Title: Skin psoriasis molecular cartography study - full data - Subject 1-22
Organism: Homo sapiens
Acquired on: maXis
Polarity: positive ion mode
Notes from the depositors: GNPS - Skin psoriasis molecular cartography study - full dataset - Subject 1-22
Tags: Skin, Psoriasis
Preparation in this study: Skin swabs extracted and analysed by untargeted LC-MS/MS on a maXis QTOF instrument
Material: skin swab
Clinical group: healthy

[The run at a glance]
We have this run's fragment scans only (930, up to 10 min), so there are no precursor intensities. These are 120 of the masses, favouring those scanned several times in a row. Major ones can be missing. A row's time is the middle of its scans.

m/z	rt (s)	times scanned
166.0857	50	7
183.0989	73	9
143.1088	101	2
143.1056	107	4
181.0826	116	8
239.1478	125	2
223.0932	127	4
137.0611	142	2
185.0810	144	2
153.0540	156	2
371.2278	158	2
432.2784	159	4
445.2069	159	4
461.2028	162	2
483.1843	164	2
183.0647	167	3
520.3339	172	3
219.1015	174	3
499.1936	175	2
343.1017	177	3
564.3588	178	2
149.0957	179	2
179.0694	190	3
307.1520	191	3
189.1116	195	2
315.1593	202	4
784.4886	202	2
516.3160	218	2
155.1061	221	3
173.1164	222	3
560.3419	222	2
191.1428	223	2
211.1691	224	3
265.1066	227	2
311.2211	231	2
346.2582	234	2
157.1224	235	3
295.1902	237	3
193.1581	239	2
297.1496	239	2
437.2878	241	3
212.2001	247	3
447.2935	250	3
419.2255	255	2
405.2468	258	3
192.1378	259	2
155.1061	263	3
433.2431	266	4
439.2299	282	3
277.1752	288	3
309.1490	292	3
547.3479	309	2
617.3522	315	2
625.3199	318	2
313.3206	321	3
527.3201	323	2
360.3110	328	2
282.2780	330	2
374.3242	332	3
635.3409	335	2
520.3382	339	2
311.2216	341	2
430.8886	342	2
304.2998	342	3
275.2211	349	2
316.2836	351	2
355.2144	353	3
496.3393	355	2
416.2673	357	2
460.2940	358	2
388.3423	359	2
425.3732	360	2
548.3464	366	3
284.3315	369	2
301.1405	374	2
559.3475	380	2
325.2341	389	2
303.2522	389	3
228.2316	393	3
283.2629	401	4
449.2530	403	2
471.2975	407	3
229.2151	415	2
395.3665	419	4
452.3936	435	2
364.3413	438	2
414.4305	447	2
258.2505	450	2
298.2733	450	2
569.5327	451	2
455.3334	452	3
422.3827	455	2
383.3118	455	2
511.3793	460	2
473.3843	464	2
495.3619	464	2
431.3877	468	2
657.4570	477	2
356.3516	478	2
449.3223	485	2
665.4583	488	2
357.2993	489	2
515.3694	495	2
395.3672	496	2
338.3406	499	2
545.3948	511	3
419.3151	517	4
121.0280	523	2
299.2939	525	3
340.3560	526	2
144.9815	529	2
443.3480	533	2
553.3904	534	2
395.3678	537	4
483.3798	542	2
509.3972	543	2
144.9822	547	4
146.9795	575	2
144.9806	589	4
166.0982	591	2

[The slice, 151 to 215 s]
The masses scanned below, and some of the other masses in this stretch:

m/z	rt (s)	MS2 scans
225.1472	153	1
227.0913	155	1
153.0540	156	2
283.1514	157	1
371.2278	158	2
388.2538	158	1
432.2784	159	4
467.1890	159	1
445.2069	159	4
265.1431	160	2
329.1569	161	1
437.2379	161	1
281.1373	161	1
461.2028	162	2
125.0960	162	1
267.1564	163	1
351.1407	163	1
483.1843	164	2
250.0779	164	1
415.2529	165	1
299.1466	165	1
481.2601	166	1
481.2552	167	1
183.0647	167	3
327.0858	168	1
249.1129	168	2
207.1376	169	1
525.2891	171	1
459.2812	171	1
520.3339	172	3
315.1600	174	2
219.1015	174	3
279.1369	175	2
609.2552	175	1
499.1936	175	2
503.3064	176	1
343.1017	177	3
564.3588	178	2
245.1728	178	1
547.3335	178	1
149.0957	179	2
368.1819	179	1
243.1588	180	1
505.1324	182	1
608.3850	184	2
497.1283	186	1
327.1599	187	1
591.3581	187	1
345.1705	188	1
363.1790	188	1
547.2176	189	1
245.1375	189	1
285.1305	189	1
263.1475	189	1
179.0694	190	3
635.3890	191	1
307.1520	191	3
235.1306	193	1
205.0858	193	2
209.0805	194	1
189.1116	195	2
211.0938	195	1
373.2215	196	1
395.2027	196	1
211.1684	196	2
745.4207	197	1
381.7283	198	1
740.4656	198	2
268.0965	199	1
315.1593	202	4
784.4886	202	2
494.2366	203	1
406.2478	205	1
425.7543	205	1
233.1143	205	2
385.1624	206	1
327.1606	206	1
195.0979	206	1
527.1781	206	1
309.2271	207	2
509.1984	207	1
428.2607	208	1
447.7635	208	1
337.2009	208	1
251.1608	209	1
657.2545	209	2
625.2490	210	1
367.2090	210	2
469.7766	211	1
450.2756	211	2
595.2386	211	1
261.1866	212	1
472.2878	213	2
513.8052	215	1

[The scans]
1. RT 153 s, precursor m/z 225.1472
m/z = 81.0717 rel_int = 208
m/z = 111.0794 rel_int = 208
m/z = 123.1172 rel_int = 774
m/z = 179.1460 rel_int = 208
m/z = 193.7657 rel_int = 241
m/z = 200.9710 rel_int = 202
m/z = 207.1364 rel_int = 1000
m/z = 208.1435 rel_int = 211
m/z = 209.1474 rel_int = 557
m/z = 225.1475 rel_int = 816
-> Best ion formula, uncertain: C13H21O3+. Some main peaks are unassigned, so the spectrum may be mixed.

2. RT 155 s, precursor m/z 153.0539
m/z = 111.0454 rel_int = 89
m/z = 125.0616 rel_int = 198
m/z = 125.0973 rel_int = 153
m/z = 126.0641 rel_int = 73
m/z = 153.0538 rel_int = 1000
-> Likely formula C8H8O3 ([M+H]+, ion C8H9O3+).

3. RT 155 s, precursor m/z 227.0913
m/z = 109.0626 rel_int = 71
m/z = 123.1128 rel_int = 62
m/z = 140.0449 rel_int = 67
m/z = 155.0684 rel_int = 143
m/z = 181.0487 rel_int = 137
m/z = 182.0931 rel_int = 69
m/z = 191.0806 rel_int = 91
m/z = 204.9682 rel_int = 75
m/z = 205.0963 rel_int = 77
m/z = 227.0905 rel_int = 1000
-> Best ion formula, uncertain: C11H15O5+.

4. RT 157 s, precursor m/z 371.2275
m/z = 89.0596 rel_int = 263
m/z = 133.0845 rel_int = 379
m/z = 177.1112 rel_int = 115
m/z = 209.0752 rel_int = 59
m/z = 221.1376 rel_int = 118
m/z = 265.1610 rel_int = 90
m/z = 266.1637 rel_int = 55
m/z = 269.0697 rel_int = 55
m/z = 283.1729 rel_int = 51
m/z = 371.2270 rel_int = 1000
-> Composition C16H35O9+; not identified further. (p = 0.98).
Peak assignments:
- 89.0596: C4H9O2+
- 133.0845: C6H13O3+
- 177.1112: C8H17O4+
- 221.1376: C10H21O5+
- 283.1729: C12H27O7+ (C4H8O2 lost)

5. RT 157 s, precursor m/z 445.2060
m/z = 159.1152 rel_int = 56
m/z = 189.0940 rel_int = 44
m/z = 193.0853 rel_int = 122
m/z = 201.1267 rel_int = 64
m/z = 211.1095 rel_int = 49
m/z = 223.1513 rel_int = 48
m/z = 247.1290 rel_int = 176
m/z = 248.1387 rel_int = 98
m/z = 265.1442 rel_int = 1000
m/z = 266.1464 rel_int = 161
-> Composition C21H33O10+; not identified further. A better scan would help confirm this. (p = 0.92).
Peak assignments:
- 193.0853: C11H13O3+
- 201.1267: C14H17O+
- 265.1442: C15H21O4+
Possible structures for C21H32O10 [M+H]+ (probability):
- dihydrophaseic acid 4-O-glucoside, CC(C=CC1(O)C2(C)COC1(C)CC(OC1OC(CO)C(O)C(O)C1O)C2)=CC(=O)O 10%
- other 90%

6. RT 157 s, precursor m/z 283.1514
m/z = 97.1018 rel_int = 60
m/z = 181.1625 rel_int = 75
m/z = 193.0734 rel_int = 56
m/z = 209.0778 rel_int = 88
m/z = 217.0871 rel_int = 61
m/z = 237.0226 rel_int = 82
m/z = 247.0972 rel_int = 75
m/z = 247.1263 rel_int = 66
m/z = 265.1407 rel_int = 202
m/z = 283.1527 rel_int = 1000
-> Best ion formula, uncertain: C15H23O5+. A better scan would help confirm this.

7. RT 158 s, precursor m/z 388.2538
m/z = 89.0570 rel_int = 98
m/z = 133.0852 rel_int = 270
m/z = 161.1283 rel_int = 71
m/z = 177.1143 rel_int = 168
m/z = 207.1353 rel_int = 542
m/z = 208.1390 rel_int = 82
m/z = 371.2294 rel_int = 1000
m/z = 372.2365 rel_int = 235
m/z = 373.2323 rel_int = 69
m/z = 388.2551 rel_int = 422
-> [M+NH4]+ of C16H34O9, probably Octaethylene glycol, OCCOCCOCCOCCOCCOCCOCCOCCO. (p = 0.85). Likely class: Organooxygen compounds. A better scan would help confirm this.
Peak assignments:
- 133.0852: C6H13O3+
- 177.1143: C11H15NO+•
- 371.2294: C16H35O9+ (NH3 lost)
Possible structures for C16H34O9 [M+NH4]+ (probability):
- Octaethylene glycol, OCCOCCOCCOCCOCCOCCOCCOCCO 85%
- other 15%

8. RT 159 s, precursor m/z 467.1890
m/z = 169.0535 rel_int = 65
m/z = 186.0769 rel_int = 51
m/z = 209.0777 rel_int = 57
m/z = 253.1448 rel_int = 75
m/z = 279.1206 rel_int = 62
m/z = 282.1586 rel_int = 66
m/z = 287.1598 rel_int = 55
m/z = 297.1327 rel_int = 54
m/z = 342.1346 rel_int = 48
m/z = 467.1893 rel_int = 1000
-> Likely dihydrophaseic acid 4-O-glucoside, CC(C=CC1(O)C2(C)COC1(C)CC(OC1OC(CO)C(O)C(O)C1O)C2)=CC(=O)O or a close isomer (C21H32O10, [M+Na]+). Another ion of the same compound would help confirm this. (p = 0.71).
Peak assignments:
- 209.0777: C9H14NaO4+
- 253.1448: C14H21O4+
- 282.1586: C17H23NaO2+•
- 287.1598: C16H24NaO3+
- 297.1327: C15H21O6+
- 467.1893: C21H32NaO10+ (precursor)

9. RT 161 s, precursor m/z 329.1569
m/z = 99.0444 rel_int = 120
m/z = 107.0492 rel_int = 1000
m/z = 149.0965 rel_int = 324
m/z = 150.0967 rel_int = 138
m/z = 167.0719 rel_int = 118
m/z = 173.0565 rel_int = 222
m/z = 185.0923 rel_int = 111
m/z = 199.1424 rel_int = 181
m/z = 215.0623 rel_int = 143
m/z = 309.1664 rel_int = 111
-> Likely formula C16H24O7 ([M+H]+, ion C16H25O7+). A better scan would help confirm this. (p = 0.78).
Peak assignments:
- 99.0444: C5H7O2+
- 107.0492: C7H7O+
- 149.0965: C10H13O+
Possible structures for C16H24O7 [M+H]+ (probability):
- Rhododendrin, CC(CCc1ccc(O)cc1)OC1OC(CO)C(O)C(O)C1O 27%
- CC(O)CCc1ccc(OC2OC(CO)C(O)C(O)C2O)cc1 4%
- other 69%

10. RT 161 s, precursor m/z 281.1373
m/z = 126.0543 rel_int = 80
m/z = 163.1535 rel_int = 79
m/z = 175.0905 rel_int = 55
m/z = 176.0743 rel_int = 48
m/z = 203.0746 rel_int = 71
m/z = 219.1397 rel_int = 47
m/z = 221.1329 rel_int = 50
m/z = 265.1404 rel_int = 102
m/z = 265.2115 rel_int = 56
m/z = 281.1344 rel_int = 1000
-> Best ion formula, uncertain: C13H22NaO5+. Another ion of the same compound would help confirm this.

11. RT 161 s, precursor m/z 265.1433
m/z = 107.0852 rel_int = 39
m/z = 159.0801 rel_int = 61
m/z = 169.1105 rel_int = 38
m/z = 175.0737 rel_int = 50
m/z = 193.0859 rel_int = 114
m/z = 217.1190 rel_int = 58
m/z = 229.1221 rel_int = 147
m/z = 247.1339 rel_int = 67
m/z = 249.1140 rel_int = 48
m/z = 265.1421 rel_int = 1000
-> Likely formula C15H20O4 ([M+H]+, ion C15H21O4+).

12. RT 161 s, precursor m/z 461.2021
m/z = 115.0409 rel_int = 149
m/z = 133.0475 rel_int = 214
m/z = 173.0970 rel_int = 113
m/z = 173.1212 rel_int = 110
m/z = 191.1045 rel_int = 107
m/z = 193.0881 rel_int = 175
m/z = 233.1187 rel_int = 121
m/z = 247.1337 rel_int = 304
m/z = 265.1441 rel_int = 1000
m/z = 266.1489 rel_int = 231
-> Likely CC(CCc1ccc(O)cc1)OC1OC(COC2OCC(O)(CO)C2O)C(O)C(O)C1O or a close isomer (C21H32O11, [M+H]+). A better scan would help confirm this. (p = 0.76).
Peak assignments:
- 173.0970: C12H13O+
- 247.1337: C15H19O3+
- 265.1441: C15H21O4+
Possible structures for C21H32O11 [M+H]+ (probability):
- CC(CCc1ccc(O)cc1)OC1OC(COC2OCC(O)(CO)C2O)C(O)C(O)C1O 23%
- CC(CCc1ccc(O)cc1)OC1OC(COC2OC(CO)C(O)C2O)C(O)C(O)C1O 3%
- other 74%

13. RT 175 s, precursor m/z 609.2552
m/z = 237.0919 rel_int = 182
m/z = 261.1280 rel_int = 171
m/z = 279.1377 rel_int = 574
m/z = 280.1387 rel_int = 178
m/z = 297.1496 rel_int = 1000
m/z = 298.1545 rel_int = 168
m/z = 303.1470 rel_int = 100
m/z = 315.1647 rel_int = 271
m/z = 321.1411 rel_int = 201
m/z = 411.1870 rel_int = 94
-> Composition C30H41O13+; not identified further. (p = 0.91).
Peak assignments:
- 237.0919: C16H13O2+
- 261.1280: C19H17O+
- 279.1377: C19H19O2+
- 297.1496: C19H21O3+
- 315.1647: C12H27O9+
- 411.1870: C17H31O11+

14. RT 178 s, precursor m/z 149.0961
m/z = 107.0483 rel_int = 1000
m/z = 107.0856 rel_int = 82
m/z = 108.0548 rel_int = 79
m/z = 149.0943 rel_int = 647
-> Best ion formula, uncertain: C10H13O+. A better scan would help confirm this. (p = 0.81).
Peak assignments:
- 107.0483: C7H7O+ (C3H6 lost)
- 107.0856: C8H11+ (C2H2O lost)
- 149.0943: C10H13O+ (precursor)

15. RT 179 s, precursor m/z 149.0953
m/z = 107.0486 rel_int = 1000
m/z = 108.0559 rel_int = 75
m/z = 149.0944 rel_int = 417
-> Likely formula C10H12O ([M+H]+, ion C10H13O+). (p = 0.86).
Peak assignments:
- 107.0486: C7H7O+ (C3H6 lost)
- 149.0944: C10H13O+ (precursor)
Possible structures for C10H12O [M+H]+ (probability):
- 2-propan-2-yloxycyclohepta-1,3-dien-5-yne, CC(C)OC1=CCC#CC=C1 6%
- Cuminaldehyde, CC(C)c1ccc(C=O)cc1 3%
- 3-methyl-2-propyl-7-oxabicyclo[4.1.0]hepta-1(6),2,4-triene, CCCc1c(C)ccc2c1O2 3%
- other 88%

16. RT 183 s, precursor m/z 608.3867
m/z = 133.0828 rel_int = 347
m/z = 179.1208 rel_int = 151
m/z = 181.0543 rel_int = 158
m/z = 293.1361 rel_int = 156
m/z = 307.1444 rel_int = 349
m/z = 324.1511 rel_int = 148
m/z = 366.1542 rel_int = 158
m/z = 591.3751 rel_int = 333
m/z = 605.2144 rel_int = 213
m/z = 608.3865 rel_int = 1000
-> Best ion formula, uncertain: C26H58NO14+. A better scan would help confirm this.

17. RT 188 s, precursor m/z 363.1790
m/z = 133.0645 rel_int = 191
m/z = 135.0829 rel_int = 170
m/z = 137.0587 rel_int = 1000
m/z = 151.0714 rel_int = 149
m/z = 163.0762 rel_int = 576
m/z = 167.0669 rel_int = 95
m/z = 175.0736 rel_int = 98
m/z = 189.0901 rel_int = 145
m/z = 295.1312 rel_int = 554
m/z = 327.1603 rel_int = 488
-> Composition C20H27O6+; not identified further. (p = 1.00). Likely class: Dibenzylbutane lignans.
Peak assignments:
- 133.0645: C9H9O+
- 137.0587: C8H9O2+
- 163.0762: C10H11O2+
- 189.0901: C12H13O2+
- 295.1312: C19H19O3+
- 327.1603: C20H23O4+ (2 H2O lost)

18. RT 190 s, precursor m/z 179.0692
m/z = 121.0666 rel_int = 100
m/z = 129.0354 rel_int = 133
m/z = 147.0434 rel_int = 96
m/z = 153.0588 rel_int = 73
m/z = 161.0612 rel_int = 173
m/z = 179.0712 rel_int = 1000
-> Composition C10H11O3+; not identified further. A better scan would help confirm this.

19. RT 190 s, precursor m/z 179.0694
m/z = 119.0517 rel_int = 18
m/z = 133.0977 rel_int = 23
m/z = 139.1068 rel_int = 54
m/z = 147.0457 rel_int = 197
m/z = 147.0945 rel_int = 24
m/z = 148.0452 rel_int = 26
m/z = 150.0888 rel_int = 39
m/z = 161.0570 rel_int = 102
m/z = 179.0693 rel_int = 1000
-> Composition C10H11O3+; not identified further. A better scan would help confirm this.

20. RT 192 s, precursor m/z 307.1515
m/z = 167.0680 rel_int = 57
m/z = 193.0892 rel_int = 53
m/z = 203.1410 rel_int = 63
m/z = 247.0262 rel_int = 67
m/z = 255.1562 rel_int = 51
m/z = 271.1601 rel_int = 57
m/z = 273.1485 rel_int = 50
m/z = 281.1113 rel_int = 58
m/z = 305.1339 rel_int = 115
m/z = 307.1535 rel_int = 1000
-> Best ion formula, uncertain: C15H24NaO5+.

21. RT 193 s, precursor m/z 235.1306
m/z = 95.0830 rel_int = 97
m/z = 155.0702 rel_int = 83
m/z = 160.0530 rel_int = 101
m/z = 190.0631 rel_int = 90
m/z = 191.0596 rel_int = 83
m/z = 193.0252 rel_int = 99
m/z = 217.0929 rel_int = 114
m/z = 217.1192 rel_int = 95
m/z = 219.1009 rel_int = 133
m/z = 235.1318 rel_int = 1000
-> Best ion formula, uncertain: C14H19O3+. A better scan would help confirm this.

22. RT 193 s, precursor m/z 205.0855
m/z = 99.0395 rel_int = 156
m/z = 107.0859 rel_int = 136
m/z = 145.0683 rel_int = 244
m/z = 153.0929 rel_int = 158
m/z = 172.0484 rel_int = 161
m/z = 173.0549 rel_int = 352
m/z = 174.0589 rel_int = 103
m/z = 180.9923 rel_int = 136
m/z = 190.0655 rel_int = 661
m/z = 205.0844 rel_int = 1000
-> Best ion formula, uncertain: C12H13O3+. Some main peaks are unassigned, so the spectrum may be mixed.

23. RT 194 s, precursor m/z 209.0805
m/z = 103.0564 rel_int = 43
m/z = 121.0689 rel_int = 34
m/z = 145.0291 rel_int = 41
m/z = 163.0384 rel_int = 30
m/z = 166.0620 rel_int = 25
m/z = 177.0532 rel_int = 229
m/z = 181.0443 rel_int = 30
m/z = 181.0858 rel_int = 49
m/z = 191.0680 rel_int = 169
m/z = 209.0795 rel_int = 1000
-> Composition C11H13O4+; not identified further. (p = 1.00).
Peak assignments:
- 145.0291: C9H5O2+
- 163.0384: C9H7O3+ (C2H6O lost)
- 166.0620: C9H10O3+•
- 177.0532: C10H9O3+ (CH4O lost)
- 181.0858: C10H13O3+ (CO lost)
- 209.0795: C11H13O4+ (precursor)

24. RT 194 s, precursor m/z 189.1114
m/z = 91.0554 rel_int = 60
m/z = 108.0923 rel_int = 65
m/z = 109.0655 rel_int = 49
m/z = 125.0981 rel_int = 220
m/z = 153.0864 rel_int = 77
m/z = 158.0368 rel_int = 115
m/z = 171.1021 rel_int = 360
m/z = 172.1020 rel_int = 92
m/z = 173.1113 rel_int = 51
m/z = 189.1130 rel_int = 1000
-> Likely formula C9H16O4 ([M+H]+, ion C9H17O4+).

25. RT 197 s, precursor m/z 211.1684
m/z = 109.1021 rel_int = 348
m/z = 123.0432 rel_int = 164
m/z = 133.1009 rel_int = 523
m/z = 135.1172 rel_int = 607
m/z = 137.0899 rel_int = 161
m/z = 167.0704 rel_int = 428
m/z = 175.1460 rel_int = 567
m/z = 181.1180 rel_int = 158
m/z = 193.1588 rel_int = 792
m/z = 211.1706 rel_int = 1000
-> Composition C13H23O2+; not identified further. May be an in-source fragment.

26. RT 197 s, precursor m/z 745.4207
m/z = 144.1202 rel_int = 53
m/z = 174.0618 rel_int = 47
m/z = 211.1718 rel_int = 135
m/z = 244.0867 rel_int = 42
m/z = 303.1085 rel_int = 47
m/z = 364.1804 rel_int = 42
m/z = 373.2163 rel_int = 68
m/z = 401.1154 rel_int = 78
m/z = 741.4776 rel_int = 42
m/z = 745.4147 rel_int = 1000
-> Best ion formula, uncertain: C32H66NaO17+. Another ion of the same compound would help confirm this.

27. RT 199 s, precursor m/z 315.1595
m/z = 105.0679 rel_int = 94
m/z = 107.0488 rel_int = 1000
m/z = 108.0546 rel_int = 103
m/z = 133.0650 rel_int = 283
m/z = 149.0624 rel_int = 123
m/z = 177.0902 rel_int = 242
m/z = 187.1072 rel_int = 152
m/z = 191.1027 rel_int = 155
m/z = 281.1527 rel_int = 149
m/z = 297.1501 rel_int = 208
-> Likely formula C19H22O4 ([M+H]+, ion C19H23O4+). A better scan would help confirm this. (p = 0.77).
Peak assignments:
- 107.0488: C7H7O+
- 133.0650: C9H9O+
- 177.0902: C11H13O2+
- 297.1501: C19H21O3+ (H2O lost)

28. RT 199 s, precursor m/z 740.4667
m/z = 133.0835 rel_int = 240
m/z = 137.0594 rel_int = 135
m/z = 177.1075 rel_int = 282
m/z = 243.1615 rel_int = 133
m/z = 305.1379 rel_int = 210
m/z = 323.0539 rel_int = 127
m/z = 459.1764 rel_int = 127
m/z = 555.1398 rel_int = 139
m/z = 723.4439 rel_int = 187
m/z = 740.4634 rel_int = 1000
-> Best ion formula, uncertain: C32H70NO17+. A better scan would help confirm this.

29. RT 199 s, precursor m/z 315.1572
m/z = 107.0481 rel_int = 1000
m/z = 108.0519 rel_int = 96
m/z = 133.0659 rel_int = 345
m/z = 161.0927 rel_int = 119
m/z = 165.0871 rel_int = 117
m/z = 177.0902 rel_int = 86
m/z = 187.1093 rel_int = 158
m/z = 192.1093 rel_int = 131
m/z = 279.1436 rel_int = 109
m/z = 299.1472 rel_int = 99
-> Best ion formula, uncertain: C19H23O4+. May be an in-source fragment. (p = 0.83).
Peak assignments:
- 107.0481: C7H7O+
- 177.0902: C11H13O2+

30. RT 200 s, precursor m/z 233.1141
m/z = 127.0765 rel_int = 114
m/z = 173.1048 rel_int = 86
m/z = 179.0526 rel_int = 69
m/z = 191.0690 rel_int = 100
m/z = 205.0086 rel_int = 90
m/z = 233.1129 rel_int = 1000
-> Best ion formula, uncertain: C12H18NaO3+. A better scan would help confirm this.

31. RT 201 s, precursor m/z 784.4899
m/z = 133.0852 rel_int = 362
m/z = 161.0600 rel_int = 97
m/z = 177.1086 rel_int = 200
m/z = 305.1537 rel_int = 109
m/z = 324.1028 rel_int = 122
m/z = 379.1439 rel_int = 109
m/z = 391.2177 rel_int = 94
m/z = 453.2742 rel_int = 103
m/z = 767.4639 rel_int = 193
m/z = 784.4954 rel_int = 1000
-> Best ion formula, uncertain: C34H74NO18+. A better scan would help confirm this. (p = 0.73).
Peak assignments:
- 133.0852: C6H13O3+
- 161.0600: C10H9O2+
- 305.1537: C21H21O2+
- 379.1439: C12H27O13+
- 767.4639: C34H71O18+ (NH3 lost)
- 784.4954: C34H74NO18+ (precursor)

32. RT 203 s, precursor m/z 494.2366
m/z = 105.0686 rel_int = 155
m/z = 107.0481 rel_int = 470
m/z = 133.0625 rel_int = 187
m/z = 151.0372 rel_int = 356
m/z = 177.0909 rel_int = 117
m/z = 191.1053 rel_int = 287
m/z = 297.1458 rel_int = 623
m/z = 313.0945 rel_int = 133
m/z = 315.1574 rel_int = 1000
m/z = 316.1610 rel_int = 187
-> Level 3: C25H32O9 | [M+NH4]+ | 1,7-bis(4-hydroxyphenyl)-5-[(2R,3R,4S,5S,6R)-3,4,5-trihydroxy-6-(hydroxymethyl)oxan-2-yl]oxyheptan-3-one or isomer | O=C(CCc1ccc(O)cc1)CC(CCc1ccc(O)cc1)OC1OC(CO)C(O)C(O)C1O. Compound class: Diarylheptanoids.
Peak assignments:
- 107.0481: C7H7O+
- 177.0909: C11H13O2+
- 191.1053: C12H15O2+
- 297.1458: C19H21O3+
- 315.1574: C19H23O4+

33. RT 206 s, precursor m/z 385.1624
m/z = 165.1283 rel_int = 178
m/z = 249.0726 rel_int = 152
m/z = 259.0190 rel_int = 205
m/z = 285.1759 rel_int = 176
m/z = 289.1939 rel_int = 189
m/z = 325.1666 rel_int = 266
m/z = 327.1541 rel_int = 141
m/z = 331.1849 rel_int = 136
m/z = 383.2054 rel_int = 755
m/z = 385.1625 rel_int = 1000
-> Best ion formula, uncertain: C20H26NaO6+.

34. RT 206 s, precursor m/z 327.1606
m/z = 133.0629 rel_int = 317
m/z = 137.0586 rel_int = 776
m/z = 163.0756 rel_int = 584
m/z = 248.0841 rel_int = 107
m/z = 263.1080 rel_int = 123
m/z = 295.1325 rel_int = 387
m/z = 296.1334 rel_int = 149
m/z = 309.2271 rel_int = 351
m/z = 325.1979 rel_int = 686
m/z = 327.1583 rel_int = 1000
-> Best ion formula, uncertain: C20H23O4+. (p = 0.86).
Peak assignments:
- 137.0586: C8H9O2+
- 163.0756: C10H11O2+
- 248.0841: C17H12O2+•
- 263.1080: C18H15O2+
- 295.1325: C19H19O3+ (CH4O lost)
- 327.1583: C20H23O4+ (precursor)
Possible structures for C20H26O6 [M+H-2H2O]+ (probability):
- Secoisolariciresinol, COc1cc(CC(CO)C(CO)Cc2ccc(O)c(OC)c2)ccc1O 26%
- other 74%

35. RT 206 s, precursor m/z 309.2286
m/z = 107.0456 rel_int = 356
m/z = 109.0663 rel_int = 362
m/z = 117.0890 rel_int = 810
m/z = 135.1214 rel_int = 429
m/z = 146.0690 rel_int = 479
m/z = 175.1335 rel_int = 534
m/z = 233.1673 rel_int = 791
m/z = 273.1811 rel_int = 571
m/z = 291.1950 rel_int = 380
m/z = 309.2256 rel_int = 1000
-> Best ion formula, uncertain: C15H33O6+. A better scan would help confirm this. Some main peaks are unassigned, so the spectrum may be mixed.

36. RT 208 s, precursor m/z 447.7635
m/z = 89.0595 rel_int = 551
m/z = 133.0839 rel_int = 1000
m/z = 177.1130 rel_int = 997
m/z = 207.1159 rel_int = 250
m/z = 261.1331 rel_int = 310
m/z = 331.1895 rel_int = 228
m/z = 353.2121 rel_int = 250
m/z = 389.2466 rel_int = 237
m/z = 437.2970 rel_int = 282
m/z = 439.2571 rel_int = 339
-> By mass alone: 89.0595 C4H9O2+.

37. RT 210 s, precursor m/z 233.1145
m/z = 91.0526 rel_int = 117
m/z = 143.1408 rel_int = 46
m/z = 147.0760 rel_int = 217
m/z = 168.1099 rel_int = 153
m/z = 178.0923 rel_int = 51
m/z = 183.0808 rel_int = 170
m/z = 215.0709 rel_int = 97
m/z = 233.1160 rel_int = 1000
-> Best ion formula, uncertain: C12H18NaO3+. A better scan would help confirm this.

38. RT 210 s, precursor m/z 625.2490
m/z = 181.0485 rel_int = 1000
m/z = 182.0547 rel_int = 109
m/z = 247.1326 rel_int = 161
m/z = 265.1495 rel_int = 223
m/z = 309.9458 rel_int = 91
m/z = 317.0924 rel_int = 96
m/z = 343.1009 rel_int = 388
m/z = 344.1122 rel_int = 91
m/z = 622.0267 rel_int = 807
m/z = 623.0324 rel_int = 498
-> Best ion formula, uncertain: C30H41O14+.

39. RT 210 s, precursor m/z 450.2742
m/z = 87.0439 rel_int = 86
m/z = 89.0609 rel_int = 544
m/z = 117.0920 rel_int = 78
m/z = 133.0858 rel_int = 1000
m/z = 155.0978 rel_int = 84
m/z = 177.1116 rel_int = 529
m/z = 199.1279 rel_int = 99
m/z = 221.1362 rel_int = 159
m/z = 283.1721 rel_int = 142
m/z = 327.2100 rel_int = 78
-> By mass alone: 117.0920 C6H13O2+, 87.0439 C4H7O2+.

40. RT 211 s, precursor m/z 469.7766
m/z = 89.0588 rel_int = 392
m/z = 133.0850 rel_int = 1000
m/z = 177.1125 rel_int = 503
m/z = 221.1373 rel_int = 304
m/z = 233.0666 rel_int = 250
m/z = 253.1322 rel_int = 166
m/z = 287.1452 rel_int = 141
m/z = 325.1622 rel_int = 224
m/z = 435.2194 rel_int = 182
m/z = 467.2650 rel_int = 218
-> By mass alone: 89.0588 C4H9O2+.

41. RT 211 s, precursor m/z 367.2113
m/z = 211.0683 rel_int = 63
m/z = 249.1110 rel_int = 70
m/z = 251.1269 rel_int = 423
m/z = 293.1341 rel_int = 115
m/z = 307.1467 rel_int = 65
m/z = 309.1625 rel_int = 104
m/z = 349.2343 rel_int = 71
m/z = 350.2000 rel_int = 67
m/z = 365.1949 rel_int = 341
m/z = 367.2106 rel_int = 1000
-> Best ion formula, uncertain: C18H32NaO6+. A better scan would help confirm this.

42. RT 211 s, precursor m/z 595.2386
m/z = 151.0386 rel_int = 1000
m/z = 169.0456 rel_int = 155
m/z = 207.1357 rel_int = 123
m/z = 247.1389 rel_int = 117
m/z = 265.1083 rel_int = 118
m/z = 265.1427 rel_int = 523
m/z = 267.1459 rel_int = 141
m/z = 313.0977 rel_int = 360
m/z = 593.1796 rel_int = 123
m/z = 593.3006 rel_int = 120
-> Best ion formula, uncertain: C29H39O13+. (p = 0.79).
Peak assignments:
- 151.0386: C8H7O3+
- 265.1083: C14H17O5+
- 265.1427: C15H21O4+
Possible structures for C29H38O13 [M+H]+ (probability):
- COc1cc(C(=O)OCC2OC(OC3CC4(C)COC(C)(C3)C4(O)C=CC(C)=CC(=O)O)C(O)C(O)C2O)ccc1O 21%
- other 79%

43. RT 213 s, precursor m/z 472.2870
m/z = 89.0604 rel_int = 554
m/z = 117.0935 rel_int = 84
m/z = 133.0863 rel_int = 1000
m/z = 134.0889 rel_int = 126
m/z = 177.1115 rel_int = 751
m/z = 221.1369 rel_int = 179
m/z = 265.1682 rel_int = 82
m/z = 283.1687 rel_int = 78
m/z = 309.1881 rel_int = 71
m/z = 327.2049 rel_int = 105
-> By mass alone: 133.0863 C6H13O3+, 89.0604 C4H9O2+.

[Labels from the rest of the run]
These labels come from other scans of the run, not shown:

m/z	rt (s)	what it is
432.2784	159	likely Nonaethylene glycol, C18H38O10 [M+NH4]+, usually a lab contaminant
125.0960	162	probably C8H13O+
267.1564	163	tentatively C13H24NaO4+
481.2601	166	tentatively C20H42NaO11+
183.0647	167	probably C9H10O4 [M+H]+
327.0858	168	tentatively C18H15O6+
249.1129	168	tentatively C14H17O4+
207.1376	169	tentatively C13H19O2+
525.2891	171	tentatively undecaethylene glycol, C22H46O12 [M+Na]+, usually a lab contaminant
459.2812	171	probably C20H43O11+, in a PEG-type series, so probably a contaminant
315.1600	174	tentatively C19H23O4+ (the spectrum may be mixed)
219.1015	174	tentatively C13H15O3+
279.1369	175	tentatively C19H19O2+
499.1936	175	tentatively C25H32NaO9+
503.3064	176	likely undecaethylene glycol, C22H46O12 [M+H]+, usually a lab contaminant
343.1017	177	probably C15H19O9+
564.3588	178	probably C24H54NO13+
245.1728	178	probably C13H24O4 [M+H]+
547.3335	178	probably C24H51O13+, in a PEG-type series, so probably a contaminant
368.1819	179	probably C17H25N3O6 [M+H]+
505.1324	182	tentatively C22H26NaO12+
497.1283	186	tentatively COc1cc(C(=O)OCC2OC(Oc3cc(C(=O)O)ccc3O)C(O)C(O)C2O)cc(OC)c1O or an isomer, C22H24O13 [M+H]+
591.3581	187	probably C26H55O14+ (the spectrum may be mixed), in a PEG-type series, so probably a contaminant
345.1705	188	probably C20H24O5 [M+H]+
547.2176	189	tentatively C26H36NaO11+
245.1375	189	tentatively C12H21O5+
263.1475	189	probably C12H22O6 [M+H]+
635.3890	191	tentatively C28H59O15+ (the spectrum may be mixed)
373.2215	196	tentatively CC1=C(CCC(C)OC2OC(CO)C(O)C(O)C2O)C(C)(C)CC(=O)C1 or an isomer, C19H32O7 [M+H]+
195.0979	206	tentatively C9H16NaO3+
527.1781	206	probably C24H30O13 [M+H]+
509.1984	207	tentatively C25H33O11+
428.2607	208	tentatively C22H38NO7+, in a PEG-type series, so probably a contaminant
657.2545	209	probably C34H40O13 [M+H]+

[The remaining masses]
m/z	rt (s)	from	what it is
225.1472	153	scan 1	tentatively C13H21O3+ (the spectrum may be mixed)
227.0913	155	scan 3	tentatively C11H15O5+
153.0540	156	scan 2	probably C8H8O3 [M+H]+
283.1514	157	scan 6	tentatively C15H23O5+
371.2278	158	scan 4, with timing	probably [M+H]+ of the molecule that gives 388.2538 (likely Octaethylene glycol), usually a lab contaminant
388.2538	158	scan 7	likely Octaethylene glycol, C16H34O9 [M+NH4]+, usually a lab contaminant
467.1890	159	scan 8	likely dihydrophaseic acid 4-O-glucoside or an isomer, C21H32O10 [M+Na]+
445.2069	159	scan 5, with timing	probably [M+H]+ of the molecule that gives 467.1890 (likely dihydrophaseic acid 4-O-glucoside or an isomer)
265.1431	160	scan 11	probably C15H20O4 [M+H]+
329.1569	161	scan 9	probably C16H24O7 [M+H]+
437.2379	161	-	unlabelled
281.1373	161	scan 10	tentatively C13H22NaO5+
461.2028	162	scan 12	likely CC(CCc1ccc(O)cc1)OC1OC(COC2OCC(O)(CO)C2O)C(O)C(O)C1O or an isomer, C21H32O11 [M+H]+
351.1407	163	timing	probably [M+Na]+ of the molecule that gives 329.1569 (C16H24O7)
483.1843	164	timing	probably [M+Na]+ of the molecule that gives 461.2028 (C21H32O11)
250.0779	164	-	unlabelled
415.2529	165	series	probably a PEG-type polymer or detergent, in a series with steps of C2H4O
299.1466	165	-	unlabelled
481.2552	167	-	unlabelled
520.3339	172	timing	probably [M+NH4]+ of the molecule that gives 503.3064 (likely undecaethylene glycol), usually a lab contaminant
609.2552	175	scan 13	C30H41O13+
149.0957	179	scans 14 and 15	probably C10H12O [M+H]+
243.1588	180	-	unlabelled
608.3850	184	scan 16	tentatively C26H58NO14+
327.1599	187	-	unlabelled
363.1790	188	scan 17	C20H27O6+
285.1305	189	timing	probably [M+Na]+ of the molecule that gives 263.1475 (C12H22O6)
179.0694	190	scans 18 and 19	probably C10H11O3+
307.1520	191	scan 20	tentatively C15H24NaO5+
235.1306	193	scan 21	tentatively C14H19O3+
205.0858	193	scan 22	tentatively C12H13O3+ (the spectrum may be mixed)
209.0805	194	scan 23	C11H13O4+
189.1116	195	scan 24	probably C9H16O4 [M+H]+
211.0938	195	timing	probably [M+Na]+ of the molecule that gives 189.1116 (C9H16O4)
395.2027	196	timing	probably [M+Na]+ of the molecule that gives 373.2215 (C19H32O7)
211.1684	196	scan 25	probably C13H23O2+
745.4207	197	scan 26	tentatively C32H66NaO17+
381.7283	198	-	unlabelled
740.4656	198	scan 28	tentatively C32H70NO17+
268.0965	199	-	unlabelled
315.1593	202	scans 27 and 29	probably C19H22O4 [M+H]+
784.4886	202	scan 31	tentatively C34H74NO18+
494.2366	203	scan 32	tentatively 1,7-bis(4-hydroxyphenyl)-5-[(2R,3R,4S,5S,6R)-3,4,5-trihydroxy-6-(hydroxymethyl)oxan-2-yl]oxyheptan-3-one or an isomer, C25H32O9 [M+NH4]+
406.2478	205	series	probably a PEG-type polymer or detergent, in a series with steps of C2H4O
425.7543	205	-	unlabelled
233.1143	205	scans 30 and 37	tentatively C12H18NaO3+
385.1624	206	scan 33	tentatively C20H26NaO6+
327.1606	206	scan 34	tentatively C20H23O4+
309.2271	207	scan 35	tentatively C15H33O6+ (the spectrum may be mixed)
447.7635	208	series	probably a PEG-type polymer or detergent, in a series with steps of C2H4O
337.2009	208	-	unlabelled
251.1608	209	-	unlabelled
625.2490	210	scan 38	tentatively C30H41O14+
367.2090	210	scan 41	tentatively C18H32NaO6+
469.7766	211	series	probably a PEG-type polymer or detergent, in a series with steps of C2H4O
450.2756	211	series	probably a PEG-type polymer or detergent, in a series with steps of C2H4O
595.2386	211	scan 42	tentatively C29H39O13+
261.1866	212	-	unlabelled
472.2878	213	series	probably a PEG-type polymer or detergent, in a series with steps of C2H4O
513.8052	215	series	probably a PEG-type polymer or detergent, in a series with steps of C2H4O

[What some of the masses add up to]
- At 158 s, 2 masses probably come from one molecule, likely Octaethylene glycol (C16H34O9), usually a lab contaminant: 388.2538 [M+NH4]+ and 371.2278 [M+H]+.
- At 159 s, 2 masses probably come from one molecule, likely dihydrophaseic acid 4-O-glucoside or an isomer (C21H32O10): 467.1890 [M+Na]+ and 445.2069 [M+H]+.
- At 161 s, 2 masses probably come from one molecule, C16H24O7: 329.1569 [M+H]+ and 351.1407 [M+Na]+.
- At 162 s, 2 masses probably come from one molecule, likely CC(CCc1ccc(O)cc1)OC1OC(COC2OCC(O)(CO)C2O)C(O)C(O)C1O or an isomer (C21H32O11): 461.2028 [M+H]+ and 483.1843 [M+Na]+.
- At 176 s, 2 masses probably come from one molecule, likely undecaethylene glycol (C22H46O12), usually a lab contaminant: 503.3064 [M+H]+ and 520.3339 [M+NH4]+.
- At 189 s, 2 masses probably come from one molecule, C12H22O6: 263.1475 [M+H]+ and 285.1305 [M+Na]+.
- At 195 s, 2 masses probably come from one molecule, C9H16O4: 189.1116 [M+H]+ and 211.0938 [M+Na]+.
- At 196 s, 2 masses probably come from one molecule, tentatively CC1=C(CCC(C)OC2OC(CO)C(O)C(O)C2O)C(C)(C)CC(=O)C1 or an isomer (C19H32O7): 373.2215 [M+H]+ and 395.2027 [M+Na]+.